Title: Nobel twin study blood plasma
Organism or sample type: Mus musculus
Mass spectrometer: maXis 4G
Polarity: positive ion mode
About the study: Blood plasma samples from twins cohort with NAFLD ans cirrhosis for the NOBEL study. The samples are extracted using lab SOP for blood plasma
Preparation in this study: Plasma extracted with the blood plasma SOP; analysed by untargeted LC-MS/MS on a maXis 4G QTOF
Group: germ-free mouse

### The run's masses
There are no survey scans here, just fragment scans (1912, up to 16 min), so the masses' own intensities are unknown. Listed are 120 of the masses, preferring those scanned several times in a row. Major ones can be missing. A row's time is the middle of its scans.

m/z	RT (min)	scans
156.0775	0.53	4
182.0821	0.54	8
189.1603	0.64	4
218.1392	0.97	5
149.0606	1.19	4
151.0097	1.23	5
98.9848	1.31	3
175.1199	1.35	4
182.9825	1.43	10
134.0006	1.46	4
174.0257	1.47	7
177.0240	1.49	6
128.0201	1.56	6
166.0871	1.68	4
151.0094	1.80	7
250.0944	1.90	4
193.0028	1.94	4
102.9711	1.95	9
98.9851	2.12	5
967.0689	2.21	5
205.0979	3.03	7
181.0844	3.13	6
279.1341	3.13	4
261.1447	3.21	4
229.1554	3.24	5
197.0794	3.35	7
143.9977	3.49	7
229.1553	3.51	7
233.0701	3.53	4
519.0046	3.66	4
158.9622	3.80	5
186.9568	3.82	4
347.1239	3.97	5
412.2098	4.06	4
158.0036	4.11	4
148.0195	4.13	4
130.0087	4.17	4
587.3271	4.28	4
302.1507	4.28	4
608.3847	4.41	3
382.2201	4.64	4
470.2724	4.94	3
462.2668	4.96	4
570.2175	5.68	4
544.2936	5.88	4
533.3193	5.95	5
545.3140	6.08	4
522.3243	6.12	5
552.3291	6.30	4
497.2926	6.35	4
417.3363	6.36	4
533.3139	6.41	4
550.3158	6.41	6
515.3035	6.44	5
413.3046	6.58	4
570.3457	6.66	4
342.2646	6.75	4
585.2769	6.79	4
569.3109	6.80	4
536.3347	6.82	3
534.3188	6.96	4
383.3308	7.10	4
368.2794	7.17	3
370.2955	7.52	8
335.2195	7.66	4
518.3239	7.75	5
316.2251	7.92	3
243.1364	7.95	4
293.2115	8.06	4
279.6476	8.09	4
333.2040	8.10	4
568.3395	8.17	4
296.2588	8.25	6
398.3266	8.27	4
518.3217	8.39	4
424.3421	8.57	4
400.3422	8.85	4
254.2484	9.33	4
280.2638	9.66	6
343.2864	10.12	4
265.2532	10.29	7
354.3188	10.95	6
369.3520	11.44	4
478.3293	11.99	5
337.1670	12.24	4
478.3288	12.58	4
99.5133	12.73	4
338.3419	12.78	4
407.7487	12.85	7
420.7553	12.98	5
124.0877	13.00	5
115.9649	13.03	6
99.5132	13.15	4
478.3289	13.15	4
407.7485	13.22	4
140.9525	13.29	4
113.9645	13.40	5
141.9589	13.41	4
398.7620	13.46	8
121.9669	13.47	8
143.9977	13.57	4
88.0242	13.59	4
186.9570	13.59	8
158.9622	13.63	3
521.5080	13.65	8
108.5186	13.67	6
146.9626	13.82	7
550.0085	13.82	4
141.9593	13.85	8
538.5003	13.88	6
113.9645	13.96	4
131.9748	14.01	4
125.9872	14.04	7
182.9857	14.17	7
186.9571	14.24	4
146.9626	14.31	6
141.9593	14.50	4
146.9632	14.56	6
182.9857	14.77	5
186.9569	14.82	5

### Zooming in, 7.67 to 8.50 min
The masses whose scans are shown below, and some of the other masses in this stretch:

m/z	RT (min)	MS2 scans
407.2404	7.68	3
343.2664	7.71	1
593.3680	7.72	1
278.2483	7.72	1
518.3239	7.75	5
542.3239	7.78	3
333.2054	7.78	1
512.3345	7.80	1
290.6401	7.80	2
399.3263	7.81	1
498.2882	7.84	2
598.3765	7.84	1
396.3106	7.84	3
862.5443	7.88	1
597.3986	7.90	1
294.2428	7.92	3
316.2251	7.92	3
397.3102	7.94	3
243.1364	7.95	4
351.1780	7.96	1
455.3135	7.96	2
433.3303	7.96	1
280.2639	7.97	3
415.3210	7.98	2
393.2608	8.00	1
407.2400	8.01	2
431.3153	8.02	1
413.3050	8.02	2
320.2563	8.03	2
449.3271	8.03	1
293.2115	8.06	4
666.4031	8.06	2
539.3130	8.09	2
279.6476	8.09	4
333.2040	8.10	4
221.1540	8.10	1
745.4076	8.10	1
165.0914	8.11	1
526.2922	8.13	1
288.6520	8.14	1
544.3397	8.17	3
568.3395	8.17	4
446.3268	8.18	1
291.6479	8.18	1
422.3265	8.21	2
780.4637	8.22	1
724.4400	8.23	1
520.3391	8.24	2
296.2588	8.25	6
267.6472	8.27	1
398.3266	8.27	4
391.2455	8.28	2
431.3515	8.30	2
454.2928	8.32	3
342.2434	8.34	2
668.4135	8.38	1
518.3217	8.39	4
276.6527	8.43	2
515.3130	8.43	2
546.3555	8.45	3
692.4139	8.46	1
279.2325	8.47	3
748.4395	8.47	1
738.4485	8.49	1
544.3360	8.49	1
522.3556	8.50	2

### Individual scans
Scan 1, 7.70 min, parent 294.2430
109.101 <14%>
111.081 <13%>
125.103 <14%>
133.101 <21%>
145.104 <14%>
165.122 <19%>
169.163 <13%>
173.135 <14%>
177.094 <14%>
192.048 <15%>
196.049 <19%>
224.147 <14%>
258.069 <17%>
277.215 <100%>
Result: The ion is C18H32NO2+. Some main peaks are unassigned, so the spectrum may be mixed.

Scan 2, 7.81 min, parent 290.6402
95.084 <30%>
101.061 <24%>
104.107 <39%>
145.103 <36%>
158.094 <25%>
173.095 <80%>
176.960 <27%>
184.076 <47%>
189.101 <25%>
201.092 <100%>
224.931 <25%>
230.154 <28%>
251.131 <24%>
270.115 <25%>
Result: Unassigned.

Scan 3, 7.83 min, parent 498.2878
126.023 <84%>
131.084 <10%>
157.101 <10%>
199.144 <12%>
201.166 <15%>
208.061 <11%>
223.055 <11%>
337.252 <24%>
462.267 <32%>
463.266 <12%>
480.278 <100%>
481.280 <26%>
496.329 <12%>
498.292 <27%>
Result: The ion is C26H44NO6S+. Confidence 0.99.
Peak assignments:
- 498.292 C26H44NO6S+ precursor
- 480.278 C26H42NO5S+ loss of H2O
- 462.267 C26H40NO4S+ loss of 2 H2O
- 337.252 C24H33O+
- 208.061 C10H10NO4+
- 126.023 C2H8NO3S+

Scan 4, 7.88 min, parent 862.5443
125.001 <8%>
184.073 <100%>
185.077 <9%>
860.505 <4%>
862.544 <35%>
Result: Ion formula probably C44H81NO13P+. Confidence 0.55.
Peak assignments:
- 862.544 C44H81NO13P+ precursor
- 184.073 C5H15NO4P+
- 125.001 C2H6O4P+

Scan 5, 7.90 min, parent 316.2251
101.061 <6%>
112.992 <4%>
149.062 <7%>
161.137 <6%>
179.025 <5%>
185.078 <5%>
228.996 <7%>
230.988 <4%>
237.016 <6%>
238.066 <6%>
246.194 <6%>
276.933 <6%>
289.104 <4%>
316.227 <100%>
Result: The ion is C18H31NNaO2+. This ion alone may not settle the call.

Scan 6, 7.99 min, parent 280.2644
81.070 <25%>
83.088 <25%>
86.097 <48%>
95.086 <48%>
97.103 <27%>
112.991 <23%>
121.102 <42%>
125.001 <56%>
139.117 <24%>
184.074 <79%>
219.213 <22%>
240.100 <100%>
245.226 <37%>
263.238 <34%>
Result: Losses from the precursor: NH3 to 263.238. Fragments with one fitting formula: 121.102 C9H13+, 95.086 C7H11+, 86.097 C5H12N+, 81.070 C6H9+.

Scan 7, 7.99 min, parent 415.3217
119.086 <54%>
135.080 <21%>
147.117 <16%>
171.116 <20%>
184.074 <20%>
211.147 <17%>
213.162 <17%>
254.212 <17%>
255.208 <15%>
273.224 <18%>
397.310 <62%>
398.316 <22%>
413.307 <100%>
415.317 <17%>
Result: The ion is C27H43O3+.

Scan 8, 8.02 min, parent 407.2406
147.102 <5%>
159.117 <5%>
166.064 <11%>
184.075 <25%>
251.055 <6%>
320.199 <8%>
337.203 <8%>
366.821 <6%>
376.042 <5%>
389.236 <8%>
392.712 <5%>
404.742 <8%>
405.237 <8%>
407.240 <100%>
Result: Fragments with one fitting formula: 159.117 C12H15+.

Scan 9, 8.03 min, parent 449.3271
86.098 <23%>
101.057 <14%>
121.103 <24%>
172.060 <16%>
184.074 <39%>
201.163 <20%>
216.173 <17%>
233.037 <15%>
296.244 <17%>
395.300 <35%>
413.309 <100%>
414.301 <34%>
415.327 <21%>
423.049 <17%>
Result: Losses from the precursor: 2 H2O to 413.309.

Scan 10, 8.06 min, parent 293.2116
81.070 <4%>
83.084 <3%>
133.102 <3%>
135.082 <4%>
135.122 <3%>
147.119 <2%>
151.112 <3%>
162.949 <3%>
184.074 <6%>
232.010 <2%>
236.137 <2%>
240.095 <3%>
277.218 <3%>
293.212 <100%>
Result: Fragments with one fitting formula: 133.102 C10H13+, 81.070 C6H9+.

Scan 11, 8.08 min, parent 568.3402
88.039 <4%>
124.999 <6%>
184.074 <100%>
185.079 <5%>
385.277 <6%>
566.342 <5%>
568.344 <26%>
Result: C30H51NO7P+; most likely C30H50NO7P as [M+H]+. No structure assigned. Confidence 0.83. Likely class: Glycerophospholipids.
Peak assignments:
- 385.277 C25H37O3+ loss of C5H14NO4P
- 184.074 C5H15NO4P+
- 88.039 C3H6NO2+

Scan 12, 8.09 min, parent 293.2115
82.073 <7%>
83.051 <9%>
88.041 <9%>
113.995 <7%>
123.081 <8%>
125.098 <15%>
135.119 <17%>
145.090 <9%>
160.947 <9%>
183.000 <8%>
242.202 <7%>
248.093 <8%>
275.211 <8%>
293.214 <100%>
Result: Ion formula probably C18H29O3+. This scan alone may not settle the call.

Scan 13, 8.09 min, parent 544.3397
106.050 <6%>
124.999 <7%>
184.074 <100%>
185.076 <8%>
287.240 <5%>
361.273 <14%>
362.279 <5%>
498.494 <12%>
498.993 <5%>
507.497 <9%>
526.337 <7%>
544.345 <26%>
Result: A weak lead: LPC 20:4, C28H50NO7P, [M+H]+. Confidence 0.58.
Peak assignments:
- 544.345 C28H51NO7P+ precursor
- 184.074 C5H15NO4P+
- 106.050 C3H8NO3+

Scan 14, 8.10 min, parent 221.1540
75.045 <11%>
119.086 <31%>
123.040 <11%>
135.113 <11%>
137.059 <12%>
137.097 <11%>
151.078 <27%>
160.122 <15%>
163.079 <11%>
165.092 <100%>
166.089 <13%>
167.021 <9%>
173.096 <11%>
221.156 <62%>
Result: Losses from the precursor: C4H8 to 165.092. Candidate ion formulas, none certain: C14H21O2+ 0.54. If C14H21O2+: fragments: 173.096 C12H13O+, 165.092 C10H13O2+, 137.097 C9H13O+, 119.086 C9H11+, 75.045 C3H7O2+.

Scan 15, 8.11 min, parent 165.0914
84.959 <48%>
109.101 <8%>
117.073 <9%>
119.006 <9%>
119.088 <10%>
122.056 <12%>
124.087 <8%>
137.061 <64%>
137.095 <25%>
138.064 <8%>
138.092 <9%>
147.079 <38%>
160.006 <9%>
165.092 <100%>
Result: Ion formula probably C10H13O2+. This scan alone may not settle the call.

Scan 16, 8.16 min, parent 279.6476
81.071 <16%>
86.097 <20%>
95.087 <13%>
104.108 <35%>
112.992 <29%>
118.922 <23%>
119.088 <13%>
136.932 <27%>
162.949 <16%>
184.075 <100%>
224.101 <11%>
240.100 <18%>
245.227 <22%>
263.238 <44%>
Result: Unknown.

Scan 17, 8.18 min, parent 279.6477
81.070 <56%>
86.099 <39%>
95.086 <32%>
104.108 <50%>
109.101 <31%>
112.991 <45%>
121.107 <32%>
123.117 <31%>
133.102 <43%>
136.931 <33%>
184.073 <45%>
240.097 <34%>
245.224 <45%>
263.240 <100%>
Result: No confident match or formula.

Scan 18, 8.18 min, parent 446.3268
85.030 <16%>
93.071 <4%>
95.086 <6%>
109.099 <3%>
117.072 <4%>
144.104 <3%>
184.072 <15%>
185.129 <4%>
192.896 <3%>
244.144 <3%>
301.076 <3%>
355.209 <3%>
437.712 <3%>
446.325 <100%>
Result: Fragments with one fitting formula: 95.086 C7H11+, 93.071 C7H9+, 85.030 C4H5O2+.

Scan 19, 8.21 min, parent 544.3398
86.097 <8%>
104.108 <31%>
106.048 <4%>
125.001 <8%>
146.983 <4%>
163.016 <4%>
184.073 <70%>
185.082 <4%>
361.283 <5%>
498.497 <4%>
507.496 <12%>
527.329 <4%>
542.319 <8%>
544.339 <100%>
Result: A weak lead: LPC 20:4, C28H50NO7P, [M+H]+. Confidence 0.64.
Peak assignments:
- 544.339 C28H51NO7P+ precursor
- 185.082 C9H13O4+
- 184.073 C5H15NO4P+
- 163.016 C5H8O4P+
- 125.001 C2H6O4P+
- 104.108 C5H14NO+
- 86.097 C5H12N+

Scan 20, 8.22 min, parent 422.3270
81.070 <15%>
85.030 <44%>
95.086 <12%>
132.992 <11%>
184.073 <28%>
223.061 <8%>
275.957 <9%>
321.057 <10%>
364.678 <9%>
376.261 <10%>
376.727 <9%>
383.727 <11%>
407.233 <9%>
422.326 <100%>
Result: Fragments with one fitting formula: 95.086 C7H11+, 85.030 C4H5O2+, 81.070 C6H9+.

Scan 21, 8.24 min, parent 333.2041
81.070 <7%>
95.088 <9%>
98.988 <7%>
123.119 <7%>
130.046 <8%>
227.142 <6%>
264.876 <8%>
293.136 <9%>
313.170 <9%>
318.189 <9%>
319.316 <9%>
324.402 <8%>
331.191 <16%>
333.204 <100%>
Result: Fragments with one fitting formula: 81.070 C6H9+.

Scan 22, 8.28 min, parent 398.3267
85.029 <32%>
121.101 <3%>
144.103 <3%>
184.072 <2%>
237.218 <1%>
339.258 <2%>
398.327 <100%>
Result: The ion is C23H44NO4+. This scan alone may not settle the call. Confidence 0.97.
Peak assignments:
- 398.327 C23H44NO4+ precursor
- 144.103 C7H14NO2+
- 121.101 C9H13+
- 85.029 C4H5O2+

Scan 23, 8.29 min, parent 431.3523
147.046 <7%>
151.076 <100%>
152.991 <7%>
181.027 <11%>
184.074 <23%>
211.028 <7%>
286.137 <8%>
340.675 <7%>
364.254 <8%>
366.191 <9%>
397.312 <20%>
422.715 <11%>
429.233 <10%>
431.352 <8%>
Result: Ion formula probably C28H47O3+. Confidence 0.89.
Peak assignments:
- 431.352 C28H47O3+ precursor
- 397.312 C27H41O2+
- 151.076 C9H11O2+

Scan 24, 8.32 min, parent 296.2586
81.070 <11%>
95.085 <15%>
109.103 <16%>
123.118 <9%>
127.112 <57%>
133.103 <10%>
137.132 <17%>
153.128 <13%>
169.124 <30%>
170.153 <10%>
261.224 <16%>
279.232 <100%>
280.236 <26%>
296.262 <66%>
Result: Candidate ion formulas, none certain: C18H34NO2+ 0.91. Top candidate: [M+H]+ of C18H33NO2. If C18H34NO2+: fragments: 279.232 C18H31O2+, 169.124 C10H17O2+, 153.128 C10H17O+, 127.112 C8H15O+, 123.118 C9H15+, 95.085 C7H11+, 81.070 C6H9+.

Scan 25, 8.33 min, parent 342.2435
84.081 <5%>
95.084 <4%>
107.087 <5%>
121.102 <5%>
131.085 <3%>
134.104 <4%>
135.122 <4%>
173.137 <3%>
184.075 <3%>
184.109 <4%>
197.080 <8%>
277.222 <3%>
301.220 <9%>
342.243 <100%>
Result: Fragments with one fitting formula: 121.102 C9H13+, 84.081 C5H10N+.

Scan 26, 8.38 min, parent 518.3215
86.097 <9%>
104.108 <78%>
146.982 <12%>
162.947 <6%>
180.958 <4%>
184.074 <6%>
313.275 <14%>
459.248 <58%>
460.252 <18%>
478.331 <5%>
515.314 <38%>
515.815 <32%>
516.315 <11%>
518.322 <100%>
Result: Probably LPC 16:0, C24H50NO7P, as [M+Na]+. Confidence 0.89.
Peak assignments:
- 518.322 C24H50NNaO7P+ precursor
- 459.248 C21H41NaO7P+ loss of C3H9N
- 313.275 C19H37O3+
- 146.982 C2H5NaO4P+
- 104.108 C5H14NO+
- 86.097 C5H12N+

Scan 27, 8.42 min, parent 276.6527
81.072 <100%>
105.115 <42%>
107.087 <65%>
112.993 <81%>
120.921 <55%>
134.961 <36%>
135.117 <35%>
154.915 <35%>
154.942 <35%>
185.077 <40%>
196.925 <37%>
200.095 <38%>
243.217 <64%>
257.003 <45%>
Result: Unknown.

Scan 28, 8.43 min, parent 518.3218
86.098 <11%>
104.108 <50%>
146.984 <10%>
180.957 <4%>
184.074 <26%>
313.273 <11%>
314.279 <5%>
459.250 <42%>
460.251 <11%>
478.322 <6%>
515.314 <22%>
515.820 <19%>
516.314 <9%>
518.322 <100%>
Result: Probably LPC 16:0, C24H50NO7P, as [M+Na]+. Confidence 0.88.
Peak assignments:
- 518.322 C24H50NNaO7P+ precursor
- 459.250 C21H41NaO7P+ loss of C3H9N
- 104.108 C5H14NO+
- 86.098 C5H12N+

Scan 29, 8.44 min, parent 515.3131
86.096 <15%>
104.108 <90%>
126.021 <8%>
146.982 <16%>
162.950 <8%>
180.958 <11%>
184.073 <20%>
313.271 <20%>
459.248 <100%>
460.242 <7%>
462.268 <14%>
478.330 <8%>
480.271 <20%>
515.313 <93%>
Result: Fragments with one fitting formula: 104.108 C5H14NO+, 86.096 C5H12N+.

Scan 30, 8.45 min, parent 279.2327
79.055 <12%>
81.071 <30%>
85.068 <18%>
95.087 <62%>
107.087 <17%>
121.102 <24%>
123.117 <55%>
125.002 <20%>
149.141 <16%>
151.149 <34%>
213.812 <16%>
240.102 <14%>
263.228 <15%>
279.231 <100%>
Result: Fragments with one fitting formula: 151.149 C11H19+, 123.117 C9H15+, 121.102 C9H13+, 107.087 C8H11+, 95.087 C7H11+, 79.055 C6H7+.

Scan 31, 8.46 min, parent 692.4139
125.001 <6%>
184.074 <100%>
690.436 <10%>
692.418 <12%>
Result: C34H63NO11P+; most likely C34H62NO11P as [M+H]+. No structure assigned. Confidence 0.86.
Peak assignments:
- 692.418 C34H63NO11P+ precursor
- 184.074 C5H15NO4P+
- 125.001 C2H6O4P+

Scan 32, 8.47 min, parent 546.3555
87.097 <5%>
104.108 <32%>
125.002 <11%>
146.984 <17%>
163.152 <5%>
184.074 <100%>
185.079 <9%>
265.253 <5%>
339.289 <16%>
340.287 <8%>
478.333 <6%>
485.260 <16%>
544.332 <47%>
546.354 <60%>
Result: A weak lead: LPC 20:3, C28H52NO7P, [M+H]+. Confidence 0.57.
Peak assignments:
- 546.354 C28H53NO7P+ precursor
- 478.333 C24H49NO6P+ loss of C4H4O
- 340.287 C20H38NO3+
- 339.289 C21H39O3+
- 265.253 C18H33O+
- 184.074 C5H15NO4P+
- 146.984 C4H4O4P+
- 104.108 C5H14NO+

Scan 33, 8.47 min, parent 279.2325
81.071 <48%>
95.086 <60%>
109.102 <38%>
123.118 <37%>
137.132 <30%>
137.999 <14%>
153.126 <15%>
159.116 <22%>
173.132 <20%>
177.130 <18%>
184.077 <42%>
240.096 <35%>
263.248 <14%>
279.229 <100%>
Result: Fragments with one fitting formula: 137.132 C10H17+, 123.118 C9H15+, 109.102 C8H13+, 95.086 C7H11+.

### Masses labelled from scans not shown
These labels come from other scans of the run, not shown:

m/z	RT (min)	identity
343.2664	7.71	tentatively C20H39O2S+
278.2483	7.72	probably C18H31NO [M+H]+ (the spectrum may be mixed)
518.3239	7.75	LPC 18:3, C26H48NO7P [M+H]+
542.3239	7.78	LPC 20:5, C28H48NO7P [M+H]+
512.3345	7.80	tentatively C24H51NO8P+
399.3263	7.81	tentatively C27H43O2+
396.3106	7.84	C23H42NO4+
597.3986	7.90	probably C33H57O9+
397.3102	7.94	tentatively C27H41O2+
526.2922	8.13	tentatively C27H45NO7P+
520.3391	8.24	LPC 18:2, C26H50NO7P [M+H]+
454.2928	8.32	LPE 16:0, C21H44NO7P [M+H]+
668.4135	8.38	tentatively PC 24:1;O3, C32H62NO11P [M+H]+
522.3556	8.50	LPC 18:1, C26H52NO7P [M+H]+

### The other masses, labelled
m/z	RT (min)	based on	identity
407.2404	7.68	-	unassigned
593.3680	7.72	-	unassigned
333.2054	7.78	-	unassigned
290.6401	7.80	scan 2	unassigned
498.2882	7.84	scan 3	C26H44NO6S+
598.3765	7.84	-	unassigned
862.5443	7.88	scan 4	tentatively C44H81NO13P+
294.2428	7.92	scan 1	probably C18H32NO2+ (the spectrum may be mixed)
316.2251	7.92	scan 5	probably C18H31NNaO2+
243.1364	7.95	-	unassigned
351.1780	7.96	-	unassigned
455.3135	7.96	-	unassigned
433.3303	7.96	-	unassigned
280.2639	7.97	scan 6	unassigned
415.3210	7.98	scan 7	probably C27H43O3+
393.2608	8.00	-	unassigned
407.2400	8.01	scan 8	unassigned
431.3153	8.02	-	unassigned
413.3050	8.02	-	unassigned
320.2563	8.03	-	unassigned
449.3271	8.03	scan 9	unassigned
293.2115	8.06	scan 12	tentatively C18H29O3+
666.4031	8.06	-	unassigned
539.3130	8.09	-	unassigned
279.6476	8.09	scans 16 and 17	unassigned
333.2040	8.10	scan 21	unassigned
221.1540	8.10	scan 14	unassigned
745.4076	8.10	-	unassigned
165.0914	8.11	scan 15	tentatively C10H13O2+
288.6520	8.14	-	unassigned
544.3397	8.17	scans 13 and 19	tentatively LPC 20:4, C28H50NO7P [M+H]+
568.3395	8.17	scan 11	probably C30H50NO7P [M+H]+
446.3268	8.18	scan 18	unassigned
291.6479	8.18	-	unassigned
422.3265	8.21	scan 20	unassigned
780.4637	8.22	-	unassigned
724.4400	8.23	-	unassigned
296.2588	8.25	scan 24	unassigned
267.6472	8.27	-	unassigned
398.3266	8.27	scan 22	probably C23H44NO4+
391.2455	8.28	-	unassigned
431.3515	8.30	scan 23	tentatively C28H47O3+
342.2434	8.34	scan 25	unassigned
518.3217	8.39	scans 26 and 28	likely LPC 16:0, C24H50NO7P [M+Na]+
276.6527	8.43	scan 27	unassigned
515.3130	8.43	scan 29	unassigned
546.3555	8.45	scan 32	tentatively LPC 20:3, C28H52NO7P [M+H]+
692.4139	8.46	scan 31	probably C34H62NO11P [M+H]+
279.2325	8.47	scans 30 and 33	unassigned
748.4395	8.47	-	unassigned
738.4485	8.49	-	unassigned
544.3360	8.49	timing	probably [M+Na]+ of the molecule that gives 522.3556 (LPC 18:1)

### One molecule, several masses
- At 8.50 min, 2 masses probably come from one molecule, LPC 18:1 (C26H52NO7P): 522.3556 [M+H]+ and 544.3360 [M+Na]+.